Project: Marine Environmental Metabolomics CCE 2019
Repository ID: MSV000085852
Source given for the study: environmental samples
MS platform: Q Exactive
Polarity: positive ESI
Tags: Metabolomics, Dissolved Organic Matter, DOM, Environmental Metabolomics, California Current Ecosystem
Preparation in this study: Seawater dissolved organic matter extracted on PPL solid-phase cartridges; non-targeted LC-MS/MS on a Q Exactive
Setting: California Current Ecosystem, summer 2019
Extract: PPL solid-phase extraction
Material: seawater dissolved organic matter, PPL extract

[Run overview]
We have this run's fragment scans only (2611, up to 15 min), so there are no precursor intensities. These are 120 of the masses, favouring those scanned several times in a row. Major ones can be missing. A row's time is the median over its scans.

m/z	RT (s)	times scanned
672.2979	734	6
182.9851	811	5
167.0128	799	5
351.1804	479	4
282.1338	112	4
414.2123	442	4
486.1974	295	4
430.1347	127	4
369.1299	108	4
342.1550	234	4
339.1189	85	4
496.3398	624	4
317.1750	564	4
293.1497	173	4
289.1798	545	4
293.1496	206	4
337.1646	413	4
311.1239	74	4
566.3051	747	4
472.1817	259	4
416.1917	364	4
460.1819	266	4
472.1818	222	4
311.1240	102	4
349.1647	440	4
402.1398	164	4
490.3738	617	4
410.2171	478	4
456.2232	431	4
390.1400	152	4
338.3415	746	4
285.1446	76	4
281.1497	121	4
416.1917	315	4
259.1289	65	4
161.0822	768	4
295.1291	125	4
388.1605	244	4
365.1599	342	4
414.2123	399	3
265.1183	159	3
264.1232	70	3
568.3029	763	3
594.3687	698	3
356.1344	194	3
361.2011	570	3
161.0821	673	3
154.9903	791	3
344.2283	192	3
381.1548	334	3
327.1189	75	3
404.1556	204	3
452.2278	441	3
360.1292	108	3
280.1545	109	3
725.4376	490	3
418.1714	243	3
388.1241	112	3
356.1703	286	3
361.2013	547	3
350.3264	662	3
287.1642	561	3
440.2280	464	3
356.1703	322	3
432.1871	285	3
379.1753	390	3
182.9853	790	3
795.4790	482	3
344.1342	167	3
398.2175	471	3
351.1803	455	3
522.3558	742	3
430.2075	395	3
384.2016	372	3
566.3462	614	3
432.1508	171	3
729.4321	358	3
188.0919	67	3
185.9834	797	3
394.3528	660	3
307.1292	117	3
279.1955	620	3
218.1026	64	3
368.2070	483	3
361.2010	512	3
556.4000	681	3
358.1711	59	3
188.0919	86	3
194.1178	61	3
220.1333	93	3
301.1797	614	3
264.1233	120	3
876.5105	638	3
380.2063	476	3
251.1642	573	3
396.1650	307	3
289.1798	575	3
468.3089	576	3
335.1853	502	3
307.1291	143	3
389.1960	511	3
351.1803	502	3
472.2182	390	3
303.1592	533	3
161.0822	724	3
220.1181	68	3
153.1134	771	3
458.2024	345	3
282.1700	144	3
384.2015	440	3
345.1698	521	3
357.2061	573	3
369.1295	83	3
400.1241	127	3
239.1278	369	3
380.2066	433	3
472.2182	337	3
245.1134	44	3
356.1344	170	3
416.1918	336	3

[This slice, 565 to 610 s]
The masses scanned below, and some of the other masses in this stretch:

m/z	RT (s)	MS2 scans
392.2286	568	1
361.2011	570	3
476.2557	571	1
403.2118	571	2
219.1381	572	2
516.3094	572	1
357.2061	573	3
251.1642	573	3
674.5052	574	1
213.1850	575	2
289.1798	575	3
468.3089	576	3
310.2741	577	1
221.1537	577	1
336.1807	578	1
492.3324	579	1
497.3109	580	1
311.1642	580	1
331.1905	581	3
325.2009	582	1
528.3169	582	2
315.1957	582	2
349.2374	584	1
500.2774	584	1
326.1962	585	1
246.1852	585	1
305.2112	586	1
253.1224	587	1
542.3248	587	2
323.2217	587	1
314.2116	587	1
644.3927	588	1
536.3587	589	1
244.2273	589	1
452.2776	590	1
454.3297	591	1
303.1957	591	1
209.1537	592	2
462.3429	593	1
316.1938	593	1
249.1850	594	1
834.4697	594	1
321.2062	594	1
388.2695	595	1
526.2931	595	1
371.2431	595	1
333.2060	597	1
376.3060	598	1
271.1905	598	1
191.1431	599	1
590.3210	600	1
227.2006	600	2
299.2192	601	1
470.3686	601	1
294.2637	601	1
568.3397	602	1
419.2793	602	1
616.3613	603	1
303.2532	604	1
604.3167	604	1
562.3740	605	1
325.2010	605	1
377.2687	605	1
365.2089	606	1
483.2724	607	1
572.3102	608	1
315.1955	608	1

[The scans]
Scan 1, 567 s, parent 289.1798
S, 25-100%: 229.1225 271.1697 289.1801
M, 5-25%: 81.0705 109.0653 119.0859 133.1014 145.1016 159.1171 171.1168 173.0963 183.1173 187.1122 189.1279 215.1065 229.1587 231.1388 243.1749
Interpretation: Composition C18H25O3+; not identified further. (p = 1.00).
Assigned peaks: 289.1801 = C18H25O3+ (precursor); 271.1697 = C18H23O2+ loss of H2O; 243.1749 = C17H23O+ loss of CH2O2; 231.1388 = C15H19O2+ loss of C3H6O; 229.1587 = C16H21O+ loss of C2H4O2; 229.1225 = C15H17O2+ loss of C3H8O; 215.1065 = C14H15O2+ loss of C4H10O; 189.1279 = C13H17O+; 187.1122 = C13H15O+; 183.1173 = C14H15+; 173.0963 = C12H13O+; 171.1168 = C13H15+; 159.1171 = C12H15+; 119.0859 = C9H11+; 109.0653 = C7H9O+; 81.0705 = C6H9+

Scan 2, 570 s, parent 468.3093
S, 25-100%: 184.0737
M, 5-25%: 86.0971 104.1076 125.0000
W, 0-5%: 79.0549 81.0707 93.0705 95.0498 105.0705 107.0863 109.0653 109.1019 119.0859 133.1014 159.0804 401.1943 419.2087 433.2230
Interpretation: Level 3: LPC 14:0 | C22H46NO7P | [M+H]+.
Assigned peaks: 184.0737 = C5H15NO4P+; 125.0000 = C2H6O4P+; 104.1076 = C5H14NO+; 86.0971 = C5H12N+

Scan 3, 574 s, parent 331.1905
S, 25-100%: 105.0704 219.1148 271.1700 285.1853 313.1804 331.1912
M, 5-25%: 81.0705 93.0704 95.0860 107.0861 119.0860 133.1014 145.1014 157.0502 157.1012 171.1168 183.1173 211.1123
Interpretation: Composition C20H27O4+; not identified further. (p = 1.00).
Assigned peaks: 331.1912 = C20H27O4+ (precursor); 313.1804 = C20H25O3+ loss of H2O; 285.1853 = C19H25O2+ loss of CH2O2; 271.1700 = C18H23O2+ loss of C2H4O2; 211.1123 = C15H15O+; 183.1173 = C14H15+; 171.1168 = C13H15+; 157.1012 = C12H13+; 157.0502 = C7H9O4+; 119.0860 = C9H11+; 107.0861 = C8H11+; 105.0704 = C8H9+; 95.0860 = C7H11+; 93.0704 = C7H9+; 81.0705 = C6H9+

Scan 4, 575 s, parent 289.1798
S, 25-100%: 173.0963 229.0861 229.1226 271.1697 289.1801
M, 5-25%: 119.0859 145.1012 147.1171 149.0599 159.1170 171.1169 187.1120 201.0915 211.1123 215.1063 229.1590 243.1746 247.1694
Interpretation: Composition C18H25O3+; not identified further. (p = 0.97).
Assigned peaks: 289.1801 = C18H25O3+ (precursor); 271.1697 = C18H23O2+ loss of H2O; 247.1694 = C16H23O2+ loss of C2H2O; 243.1746 = C17H23O+ loss of CH2O2; 229.1590 = C16H21O+ loss of C2H4O2; 229.1226 = C15H17O2+ loss of C3H8O; 211.1123 = C15H15O+; 201.0915 = C13H13O2+ loss of C5H12O; 187.1120 = C13H15O+; 173.0963 = C12H13O+; 171.1169 = C13H15+; 159.1170 = C12H15+; 149.0599 = C9H9O2+; 147.1171 = C11H15+; 119.0859 = C9H11+

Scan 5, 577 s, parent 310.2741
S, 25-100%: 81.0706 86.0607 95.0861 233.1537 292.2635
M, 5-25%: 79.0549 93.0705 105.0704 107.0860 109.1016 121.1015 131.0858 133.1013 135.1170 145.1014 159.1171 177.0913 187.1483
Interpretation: Composition C19H36NO2+; not identified further. (p = 1.00).
Assigned peaks: 159.1171 = C12H15+; 135.1170 = C10H15+; 131.0858 = C10H11+; 121.1015 = C9H13+; 109.1016 = C8H13+; 107.0860 = C8H11+; 105.0704 = C8H9+; 95.0861 = C7H11+; 93.0705 = C7H9+; 86.0607 = C4H8NO+; 81.0706 = C6H9+; 79.0549 = C6H7+

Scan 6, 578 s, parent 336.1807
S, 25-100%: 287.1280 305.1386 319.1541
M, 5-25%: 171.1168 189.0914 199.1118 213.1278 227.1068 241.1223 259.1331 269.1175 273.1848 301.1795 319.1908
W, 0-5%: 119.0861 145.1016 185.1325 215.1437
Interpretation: Ion C18H26NO5+, likely [M+NH4]+ of C18H22O5; structure open. (p = 0.99).
Assigned peaks: 305.1386 = C17H21O5+ loss of CH5N; 287.1280 = C17H19O4+; 269.1175 = C17H17O3+; 259.1331 = C16H19O3+ loss of C2H7NO2; 241.1223 = C16H17O2+; 227.1068 = C15H15O2+; 215.1437 = C15H19O+; 213.1278 = C15H17O+; 199.1118 = C14H15O+; 189.0914 = C12H13O2+; 185.1325 = C14H17+; 171.1168 = C13H15+; 119.0861 = C9H11+

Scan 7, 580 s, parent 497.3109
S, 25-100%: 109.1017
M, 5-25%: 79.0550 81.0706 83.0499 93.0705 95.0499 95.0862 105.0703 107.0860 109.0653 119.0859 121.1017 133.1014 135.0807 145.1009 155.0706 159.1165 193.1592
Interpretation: Composition C27H45O8+; not identified further. (p = 0.98).
Assigned peaks: 193.1592 = C13H21O+; 159.1165 = C12H15+; 155.0706 = C8H11O3+; 135.0807 = C9H11O+; 121.1017 = C9H13+; 119.0859 = C9H11+; 109.1017 = C8H13+; 109.0653 = C7H9O+; 107.0860 = C8H11+; 105.0703 = C8H9+; 95.0862 = C7H11+; 95.0499 = C6H7O+; 93.0705 = C7H9+; 83.0499 = C5H7O+; 81.0706 = C6H9+; 79.0550 = C6H7+

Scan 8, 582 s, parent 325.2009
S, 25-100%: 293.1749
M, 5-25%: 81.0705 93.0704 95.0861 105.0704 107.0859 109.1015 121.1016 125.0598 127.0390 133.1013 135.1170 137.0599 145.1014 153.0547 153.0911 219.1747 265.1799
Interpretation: Ion C18H29O5+, likely [M+H]+ of C18H28O5; structure open. (p = 0.95).
Assigned peaks: 293.1749 = C17H25O4+ loss of CH4O; 265.1799 = C16H25O3+ loss of C2H4O2; 219.1747 = C15H23O+; 153.0911 = C9H13O2+; 153.0547 = C8H9O3+; 137.0599 = C8H9O2+; 135.1170 = C10H15+; 127.0390 = C6H7O3+; 125.0598 = C7H9O2+; 121.1016 = C9H13+; 109.1015 = C8H13+; 107.0859 = C8H11+; 105.0704 = C8H9+; 95.0861 = C7H11+; 93.0704 = C7H9+; 81.0705 = C6H9+

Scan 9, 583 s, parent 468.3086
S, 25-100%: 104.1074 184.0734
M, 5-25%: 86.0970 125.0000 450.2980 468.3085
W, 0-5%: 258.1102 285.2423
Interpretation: [M+H]+ of LPC 14:0, C22H46NO7P (rule-based lipid annotation). Branching and the place of the chain on the backbone are not determined.
Assigned peaks: 468.3085 = C22H47NO7P+ (precursor); 184.0734 = C5H15NO4P+; 125.0000 = C2H6O4P+; 104.1074 = C5H14NO+; 86.0970 = C5H12N+

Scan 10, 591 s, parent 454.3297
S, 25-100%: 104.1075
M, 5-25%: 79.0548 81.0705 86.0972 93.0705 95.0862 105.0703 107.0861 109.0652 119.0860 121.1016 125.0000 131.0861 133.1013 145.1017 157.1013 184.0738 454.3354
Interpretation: Ion C22H49NO6P+, likely [M+H]+ of C22H48NO6P; structure open. (p = 0.94). Likely class: Glycerophospholipids.
Assigned peaks: 454.3354 = C22H49NO6P+ (precursor); 184.0738 = C5H15NO4P+; 157.1013 = C12H13+; 131.0861 = C10H11+; 125.0000 = C2H6O4P+; 121.1016 = C9H13+; 119.0860 = C9H11+; 109.0652 = C7H9O+; 107.0861 = C8H11+; 105.0703 = C8H9+; 104.1075 = C5H14NO+; 95.0862 = C7H11+; 93.0705 = C7H9+; 86.0972 = C5H12N+; 81.0705 = C6H9+; 79.0548 = C6H7+

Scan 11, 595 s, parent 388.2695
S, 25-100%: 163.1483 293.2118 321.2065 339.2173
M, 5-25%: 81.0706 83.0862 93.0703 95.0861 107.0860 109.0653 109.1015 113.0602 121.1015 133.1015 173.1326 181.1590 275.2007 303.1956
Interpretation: Ion C20H38NO6+, likely [M+NH4]+ of C20H34O6; structure open. (p = 0.92).
Assigned peaks: 339.2173 = C19H31O5+; 321.2065 = C19H29O4+; 293.2118 = C18H29O3+; 275.2007 = C18H27O2+; 181.1590 = C12H21O+; 173.1326 = C13H17+; 163.1483 = C12H19+; 121.1015 = C9H13+; 113.0602 = C6H9O2+; 109.1015 = C8H13+; 109.0653 = C7H9O+; 107.0860 = C8H11+; 95.0861 = C7H11+; 93.0703 = C7H9+; 83.0862 = C6H11+; 81.0706 = C6H9+

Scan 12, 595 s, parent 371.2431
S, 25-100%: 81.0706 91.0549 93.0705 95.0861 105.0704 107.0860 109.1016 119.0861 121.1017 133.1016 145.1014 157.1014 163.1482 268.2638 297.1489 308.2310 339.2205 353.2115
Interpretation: Elutes with scan 11, and together they fit one molecule, C20H34O6, as [M+NH4]+ there and [M+H]+ here. The ion is then C20H35O6+.
Assigned peaks: 163.1482 = C12H19+; 157.1014 = C12H13+; 121.1017 = C9H13+; 119.0861 = C9H11+; 109.1016 = C8H13+; 107.0860 = C8H11+; 105.0704 = C8H9+; 95.0861 = C7H11+; 93.0705 = C7H9+; 91.0549 = C7H7+; 81.0706 = C6H9+

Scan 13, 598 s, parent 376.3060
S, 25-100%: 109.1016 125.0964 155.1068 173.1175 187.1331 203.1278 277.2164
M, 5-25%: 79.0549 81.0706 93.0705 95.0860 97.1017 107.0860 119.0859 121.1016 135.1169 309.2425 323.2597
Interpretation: Ion C20H42NO5+, likely [M+NH4]+ of C20H38O5; structure open. (p = 0.93).
Assigned peaks: 323.2597 = C20H35O3+ loss of 2 H2O + NH3; 277.2164 = C18H29O2+; 203.1278 = C10H19O4+; 187.1331 = C10H19O3+; 173.1175 = C9H17O3+; 155.1068 = C9H15O2+; 135.1169 = C10H15+; 125.0964 = C8H13O+; 121.1016 = C9H13+; 119.0859 = C9H11+; 109.1016 = C8H13+; 107.0860 = C8H11+; 97.1017 = C7H13+; 95.0860 = C7H11+; 93.0705 = C7H9+; 81.0706 = C6H9+; 79.0549 = C6H7+

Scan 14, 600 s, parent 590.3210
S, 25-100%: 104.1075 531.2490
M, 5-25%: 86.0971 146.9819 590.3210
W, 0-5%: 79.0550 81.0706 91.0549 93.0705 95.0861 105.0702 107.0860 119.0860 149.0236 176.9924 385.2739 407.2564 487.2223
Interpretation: A weak lead: LPC 22:6, C30H50NO7P, [M+Na]+. (p = 0.69).
Assigned peaks: 590.3210 = C30H50NNaO7P+ (precursor); 531.2490 = C27H41NaO7P+ loss of C3H9N; 146.9819 = C2H5NaO4P+; 104.1075 = C5H14NO+; 86.0971 = C5H12N+

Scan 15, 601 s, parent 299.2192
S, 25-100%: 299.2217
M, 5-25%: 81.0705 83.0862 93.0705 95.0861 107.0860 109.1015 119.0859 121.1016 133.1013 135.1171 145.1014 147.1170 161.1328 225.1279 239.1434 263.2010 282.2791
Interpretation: Ion C15H32NaO4+, likely [M+Na]+ of C15H32O4; structure open. Another ion of the same compound would help confirm this. (p = 0.93).
Assigned peaks: 299.2217 = C15H32NaO4+ (precursor); 161.1328 = C12H17+; 147.1170 = C11H15+; 135.1171 = C10H15+; 121.1016 = C9H13+; 119.0859 = C9H11+; 109.1015 = C8H13+; 107.0860 = C8H11+; 95.0861 = C7H11+; 93.0705 = C7H9+; 83.0862 = C6H11+; 81.0705 = C6H9+

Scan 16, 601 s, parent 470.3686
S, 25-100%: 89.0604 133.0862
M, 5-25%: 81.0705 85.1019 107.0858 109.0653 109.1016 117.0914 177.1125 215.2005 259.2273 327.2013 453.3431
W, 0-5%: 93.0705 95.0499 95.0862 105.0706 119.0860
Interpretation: [M+NH4]+ of C23H48O8; best candidate, uncertain: CCCCCCCCCOCCOCCOCCOCCOCCOCCOCCO. (p = 0.60). Likely class: Organooxygen compounds.
Assigned peaks: 453.3431 = C23H49O8+ loss of NH3; 215.2005 = C13H27O2+; 177.1125 = C8H17O4+; 117.0914 = C6H13O2+; 109.1016 = C8H13+; 109.0653 = C7H9O+; 107.0858 = C8H11+; 105.0706 = C8H9+; 95.0862 = C7H11+; 95.0499 = C6H7O+; 93.0705 = C7H9+; 89.0604 = C4H9O2+; 85.1019 = C6H13+; 81.0705 = C6H9+
Ranked candidates for C23H48O8 [M+NH4]+: CCCCCCCCCOCCOCCOCCOCCOCCOCCOCCO, p=0.60; something else, p=0.40

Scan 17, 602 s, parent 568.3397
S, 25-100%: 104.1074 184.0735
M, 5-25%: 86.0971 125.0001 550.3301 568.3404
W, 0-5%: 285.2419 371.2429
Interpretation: Comes out with scan 14, and the two masses fit one molecule, C30H50NO7P, as [M+Na]+ there and [M+H]+ here. LPC 22:6, C30H50NO7P, [M+H]+; lysophosphatidylcholine by its class-specific fragments. Double-bond position and branching are not determined.
Assigned peaks: 568.3404 = C30H51NO7P+ (precursor); 550.3301 = C30H49NO6P+ loss of H2O; 184.0735 = C5H15NO4P+; 125.0001 = C2H6O4P+; 104.1074 = C5H14NO+; 86.0971 = C5H12N+

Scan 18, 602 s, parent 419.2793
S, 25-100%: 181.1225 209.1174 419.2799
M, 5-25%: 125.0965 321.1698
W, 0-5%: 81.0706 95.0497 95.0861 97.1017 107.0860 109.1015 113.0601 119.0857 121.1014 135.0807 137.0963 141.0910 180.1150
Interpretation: Likely smenopyrone, CCc1oc(C(C)C(O)C(C)C2=C(C)C(=O)C(C)C(C(C)CC)O2)c(C)c(=O)c1C or a close isomer (C25H38O5, [M+H]+). (p = 0.77). Likely class: Prenol lipids.
Assigned peaks: 419.2799 = C25H39O5+ (precursor); 209.1174 = C12H17O3+; 181.1225 = C11H17O2+; 141.0910 = C8H13O2+; 137.0963 = C9H13O+; 135.0807 = C9H11O+; 125.0965 = C8H13O+; 121.1014 = C9H13+; 119.0857 = C9H11+; 113.0601 = C6H9O2+; 109.1015 = C8H13+; 107.0860 = C8H11+; 97.1017 = C7H13+; 95.0861 = C7H11+; 95.0497 = C6H7O+; 81.0706 = C6H9+
Ranked candidates for C25H38O5 [M+H]+: smenopyrone, CCc1oc(C(C)C(O)C(C)C2=C(C)C(=O)C(C)C(C(C)CC)O2)c(C)c(=O)c1C, p=0.39; something else, p=0.61

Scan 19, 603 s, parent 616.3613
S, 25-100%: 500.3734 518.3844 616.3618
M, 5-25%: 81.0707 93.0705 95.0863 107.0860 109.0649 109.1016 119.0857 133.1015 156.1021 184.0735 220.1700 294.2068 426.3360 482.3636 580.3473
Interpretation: Tentative composition C31H55NO9P+. Another ion of the same compound would help confirm this.

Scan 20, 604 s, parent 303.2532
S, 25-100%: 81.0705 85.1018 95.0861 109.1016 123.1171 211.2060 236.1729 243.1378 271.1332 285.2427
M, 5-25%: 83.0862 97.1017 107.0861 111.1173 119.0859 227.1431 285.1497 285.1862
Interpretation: A weak lead: MG 14:0, C17H34O4, [M+H]+. (p = 0.62).
Assigned peaks: 285.2427 = C17H33O3+ loss of H2O; 211.2060 = C14H27O+ loss of C3H8O3; 123.1171 = C9H15+; 119.0859 = C9H11+; 111.1173 = C8H15+; 109.1016 = C8H13+; 107.0861 = C8H11+; 97.1017 = C7H13+; 95.0861 = C7H11+; 85.1018 = C6H13+; 83.0862 = C6H11+; 81.0705 = C6H9+

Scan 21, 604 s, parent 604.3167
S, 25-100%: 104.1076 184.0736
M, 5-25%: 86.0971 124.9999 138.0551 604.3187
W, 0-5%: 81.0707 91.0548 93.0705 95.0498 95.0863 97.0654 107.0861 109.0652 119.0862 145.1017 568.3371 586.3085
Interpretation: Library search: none. Ranked ion formulas (unconfirmed): C29H52NO8P2+ 0.46. Low-mass fragments fit 138.0551 C7H8NO2+, 104.1076 C5H14NO+, 86.0971 C5H12N+.

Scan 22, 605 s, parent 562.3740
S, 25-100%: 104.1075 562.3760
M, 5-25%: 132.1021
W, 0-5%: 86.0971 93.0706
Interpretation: [M+H]+ of C32H51NO7; a weak lead is LDGCC 22:6, CCC=CCC=CCC=CCC=CCC=CCC=CCCC(=O)OCC(O)COC(OCC[N+](C)(C)C)C(=O)[O-] or something close to it. (p = 0.67). Likely class: Glycerolipids.
Assigned peaks: 562.3760 = C32H52NO7+ (precursor); 132.1021 = C6H14NO2+; 104.1075 = C5H14NO+; 86.0971 = C5H12N+

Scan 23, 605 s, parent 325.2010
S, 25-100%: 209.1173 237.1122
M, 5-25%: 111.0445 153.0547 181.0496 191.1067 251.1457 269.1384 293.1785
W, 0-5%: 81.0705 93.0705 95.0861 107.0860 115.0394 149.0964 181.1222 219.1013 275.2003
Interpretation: Ion C18H29O5+, likely [M+H]+ of C18H28O5; structure open. (p = 0.82).
Assigned peaks: 237.1122 = C13H17O4+ loss of C5H12O; 209.1173 = C12H17O3+; 191.1067 = C12H15O2+; 181.0496 = C9H9O4+; 153.0547 = C8H9O3+; 111.0445 = C6H7O2+

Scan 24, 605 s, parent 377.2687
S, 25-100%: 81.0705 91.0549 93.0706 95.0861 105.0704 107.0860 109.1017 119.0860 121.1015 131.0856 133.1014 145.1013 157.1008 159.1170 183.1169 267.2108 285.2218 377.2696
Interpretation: Likely the lipid MG 20:5 (C23H36O4, [M+H]+). (p = 0.78).
Assigned peaks: 377.2696 = C23H37O4+ (precursor); 285.2218 = C20H29O+ loss of C3H8O3; 183.1169 = C14H15+; 159.1170 = C12H15+; 157.1008 = C12H13+; 131.0856 = C10H11+; 121.1015 = C9H13+; 119.0860 = C9H11+; 109.1017 = C8H13+; 107.0860 = C8H11+; 105.0704 = C8H9+; 95.0861 = C7H11+; 93.0706 = C7H9+; 91.0549 = C7H7+; 81.0705 = C6H9+

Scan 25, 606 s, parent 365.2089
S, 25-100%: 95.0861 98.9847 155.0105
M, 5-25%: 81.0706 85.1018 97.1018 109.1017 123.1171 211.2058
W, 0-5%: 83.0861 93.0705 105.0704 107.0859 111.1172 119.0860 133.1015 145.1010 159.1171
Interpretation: Tentative composition C19H34KO4+. Another ion of the same compound would help confirm this. (p = 0.65).
Assigned peaks: 211.2058 = C14H27O+; 155.0105 = C5H8KO3+; 123.1171 = C9H15+; 109.1017 = C8H13+; 98.9847 = C2H4KO2+; 97.1018 = C7H13+; 95.0861 = C7H11+; 85.1018 = C6H13+; 83.0861 = C6H11+; 81.0706 = C6H9+

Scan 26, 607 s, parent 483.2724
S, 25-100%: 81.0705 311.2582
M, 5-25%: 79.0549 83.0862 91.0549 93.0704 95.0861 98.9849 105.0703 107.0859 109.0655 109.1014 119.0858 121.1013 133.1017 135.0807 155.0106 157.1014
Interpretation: Composition C22H44O9P+; not identified further. (p = 0.98). Likely class: Glycerophospholipids.
Assigned peaks: 157.1014 = C12H13+; 155.0106 = C3H8O5P+; 135.0807 = C9H11O+; 121.1013 = C9H13+; 119.0858 = C9H11+; 109.1014 = C8H13+; 109.0655 = C7H9O+; 107.0859 = C8H11+; 105.0703 = C8H9+; 98.9849 = H4O4P+; 95.0861 = C7H11+; 93.0704 = C7H9+; 91.0549 = C7H7+; 83.0862 = C6H11+; 81.0705 = C6H9+; 79.0549 = C6H7+

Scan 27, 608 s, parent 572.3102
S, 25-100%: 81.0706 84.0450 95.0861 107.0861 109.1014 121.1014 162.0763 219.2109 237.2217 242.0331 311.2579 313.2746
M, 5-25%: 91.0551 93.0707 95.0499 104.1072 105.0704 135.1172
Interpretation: Tentative composition C25H50NO11S+. (p = 0.67).
Assigned peaks: 313.2746 = C19H37O3+; 242.0331 = C6H12NO7S+; 237.2217 = C16H29O+; 219.2109 = C16H27+; 162.0763 = C6H12NO4+; 135.1172 = C10H15+; 121.1014 = C9H13+; 109.1014 = C8H13+; 107.0861 = C8H11+; 105.0704 = C8H9+; 95.0861 = C7H11+; 95.0499 = C6H7O+; 93.0707 = C7H9+; 91.0551 = C7H7+; 81.0706 = C6H9+

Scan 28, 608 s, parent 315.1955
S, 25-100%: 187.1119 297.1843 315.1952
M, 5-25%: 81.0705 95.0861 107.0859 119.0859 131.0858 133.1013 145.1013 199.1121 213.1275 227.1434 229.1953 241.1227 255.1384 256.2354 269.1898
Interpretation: [M+H]+ of C20H26O3; a weak lead is CC(C)c1ccc2c(c1)C(=O)CC1C(C)(C(=O)O)CCCC21C or something close to it. (p = 0.55). Likely class: Prenol lipids.
Assigned peaks: 315.1952 = C20H27O3+ (precursor); 255.1384 = C17H19O2+ loss of C3H8O; 241.1227 = C16H17O2+ loss of C4H10O; 229.1953 = C17H25+ loss of C3H2O3; 227.1434 = C16H19O+ loss of C4H8O2; 213.1275 = C15H17O+; 199.1121 = C14H15O+; 187.1119 = C13H15O+; 131.0858 = C10H11+; 119.0859 = C9H11+; 107.0859 = C8H11+; 95.0861 = C7H11+; 81.0705 = C6H9+
Ranked candidates for C20H26O3 [M+H]+: CC(C)c1ccc2c(c1)C(=O)CC1C(C)(C(=O)O)CCCC21C, p=0.15; something else, p=0.85

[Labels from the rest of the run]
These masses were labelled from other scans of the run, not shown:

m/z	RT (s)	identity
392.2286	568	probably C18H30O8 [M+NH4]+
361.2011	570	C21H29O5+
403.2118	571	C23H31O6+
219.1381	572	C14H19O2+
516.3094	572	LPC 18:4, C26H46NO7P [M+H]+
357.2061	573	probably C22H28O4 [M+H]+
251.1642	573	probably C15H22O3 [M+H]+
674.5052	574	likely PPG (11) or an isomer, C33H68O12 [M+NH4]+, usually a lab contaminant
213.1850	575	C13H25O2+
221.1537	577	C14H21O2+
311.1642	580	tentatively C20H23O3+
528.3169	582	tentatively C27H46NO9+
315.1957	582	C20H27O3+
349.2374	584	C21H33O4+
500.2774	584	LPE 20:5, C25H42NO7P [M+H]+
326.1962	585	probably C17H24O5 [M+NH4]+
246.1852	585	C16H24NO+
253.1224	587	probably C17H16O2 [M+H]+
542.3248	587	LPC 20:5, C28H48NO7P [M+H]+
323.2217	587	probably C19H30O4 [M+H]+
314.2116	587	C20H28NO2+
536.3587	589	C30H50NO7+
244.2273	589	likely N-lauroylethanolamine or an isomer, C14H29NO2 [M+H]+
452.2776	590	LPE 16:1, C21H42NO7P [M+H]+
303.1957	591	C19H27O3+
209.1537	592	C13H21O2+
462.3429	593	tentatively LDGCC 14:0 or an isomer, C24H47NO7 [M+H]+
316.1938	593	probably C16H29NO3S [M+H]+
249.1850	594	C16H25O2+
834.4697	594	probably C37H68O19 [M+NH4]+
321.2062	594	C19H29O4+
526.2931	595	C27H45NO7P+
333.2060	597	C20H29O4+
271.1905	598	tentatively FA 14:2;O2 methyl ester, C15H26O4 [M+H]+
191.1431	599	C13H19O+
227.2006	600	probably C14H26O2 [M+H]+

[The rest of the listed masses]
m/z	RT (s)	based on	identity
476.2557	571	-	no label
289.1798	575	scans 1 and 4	C18H25O3+
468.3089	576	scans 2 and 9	LPC 14:0, C22H46NO7P [M+H]+
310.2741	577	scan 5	C19H36NO2+
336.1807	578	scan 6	probably C18H22O5 [M+NH4]+
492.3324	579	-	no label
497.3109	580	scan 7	C27H45O8+
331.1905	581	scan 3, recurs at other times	C20H27O4+ (perhaps background, or a peak's tail)
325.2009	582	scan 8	probably C18H28O5 [M+H]+
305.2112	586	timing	probably [M+H-H2O]+ of the molecule that gives 323.2217 (C19H30O4)
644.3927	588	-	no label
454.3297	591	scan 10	probably C22H48NO6P [M+H]+
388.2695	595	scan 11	probably C20H34O6 [M+NH4]+
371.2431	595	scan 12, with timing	probably [M+H]+ of the molecule that gives 388.2695 (C20H34O6)
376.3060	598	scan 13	probably C20H38O5 [M+NH4]+
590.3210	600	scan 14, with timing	probably [M+Na]+ of the molecule that gives 568.3397 (LPC 22:6)
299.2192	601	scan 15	probably C15H32O4 [M+Na]+
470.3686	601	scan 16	tentatively CCCCCCCCCOCCOCCOCCOCCOCCOCCOCCO, C23H48O8 [M+NH4]+, usually a lab contaminant
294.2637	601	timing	probably [M+NH4]+ of the molecule that gives 299.2192 (C15H32O4)
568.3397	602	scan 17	LPC 22:6, C30H50NO7P [M+H]+
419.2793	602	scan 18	likely smenopyrone or an isomer, C25H38O5 [M+H]+
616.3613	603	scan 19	tentatively C31H55NO9P+
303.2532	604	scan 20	tentatively MG 14:0, C17H34O4 [M+H]+
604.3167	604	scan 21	no label
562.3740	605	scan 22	tentatively LDGCC 22:6 or an isomer, C32H51NO7 [M+H]+
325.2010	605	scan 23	probably C18H28O5 [M+H]+
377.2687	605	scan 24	likely MG 20:5, C23H36O4 [M+H]+
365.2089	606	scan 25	tentatively C19H34KO4+
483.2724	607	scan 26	C22H44O9P+
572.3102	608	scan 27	tentatively C25H50NO11S+
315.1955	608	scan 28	tentatively CC(C)c1ccc2c(c1)C(=O)CC1C(C)(C(=O)O)CCCC21C or an isomer, C20H26O3 [M+H]+

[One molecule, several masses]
- At 587 s, 2 masses probably come from one molecule, C19H30O4: 323.2217 [M+H]+ and 305.2112 [M+H-H2O]+.
- At 595 s, 2 masses probably come from one molecule, C20H34O6: 388.2695 [M+NH4]+ and 371.2431 [M+H]+.
- At 601 s, 2 masses probably come from one molecule, C15H32O4: 299.2192 [M+Na]+ and 294.2637 [M+NH4]+.
- At 602 s, 2 masses probably come from one molecule, LPC 22:6 (C30H50NO7P): 568.3397 [M+H]+ and 590.3210 [M+Na]+.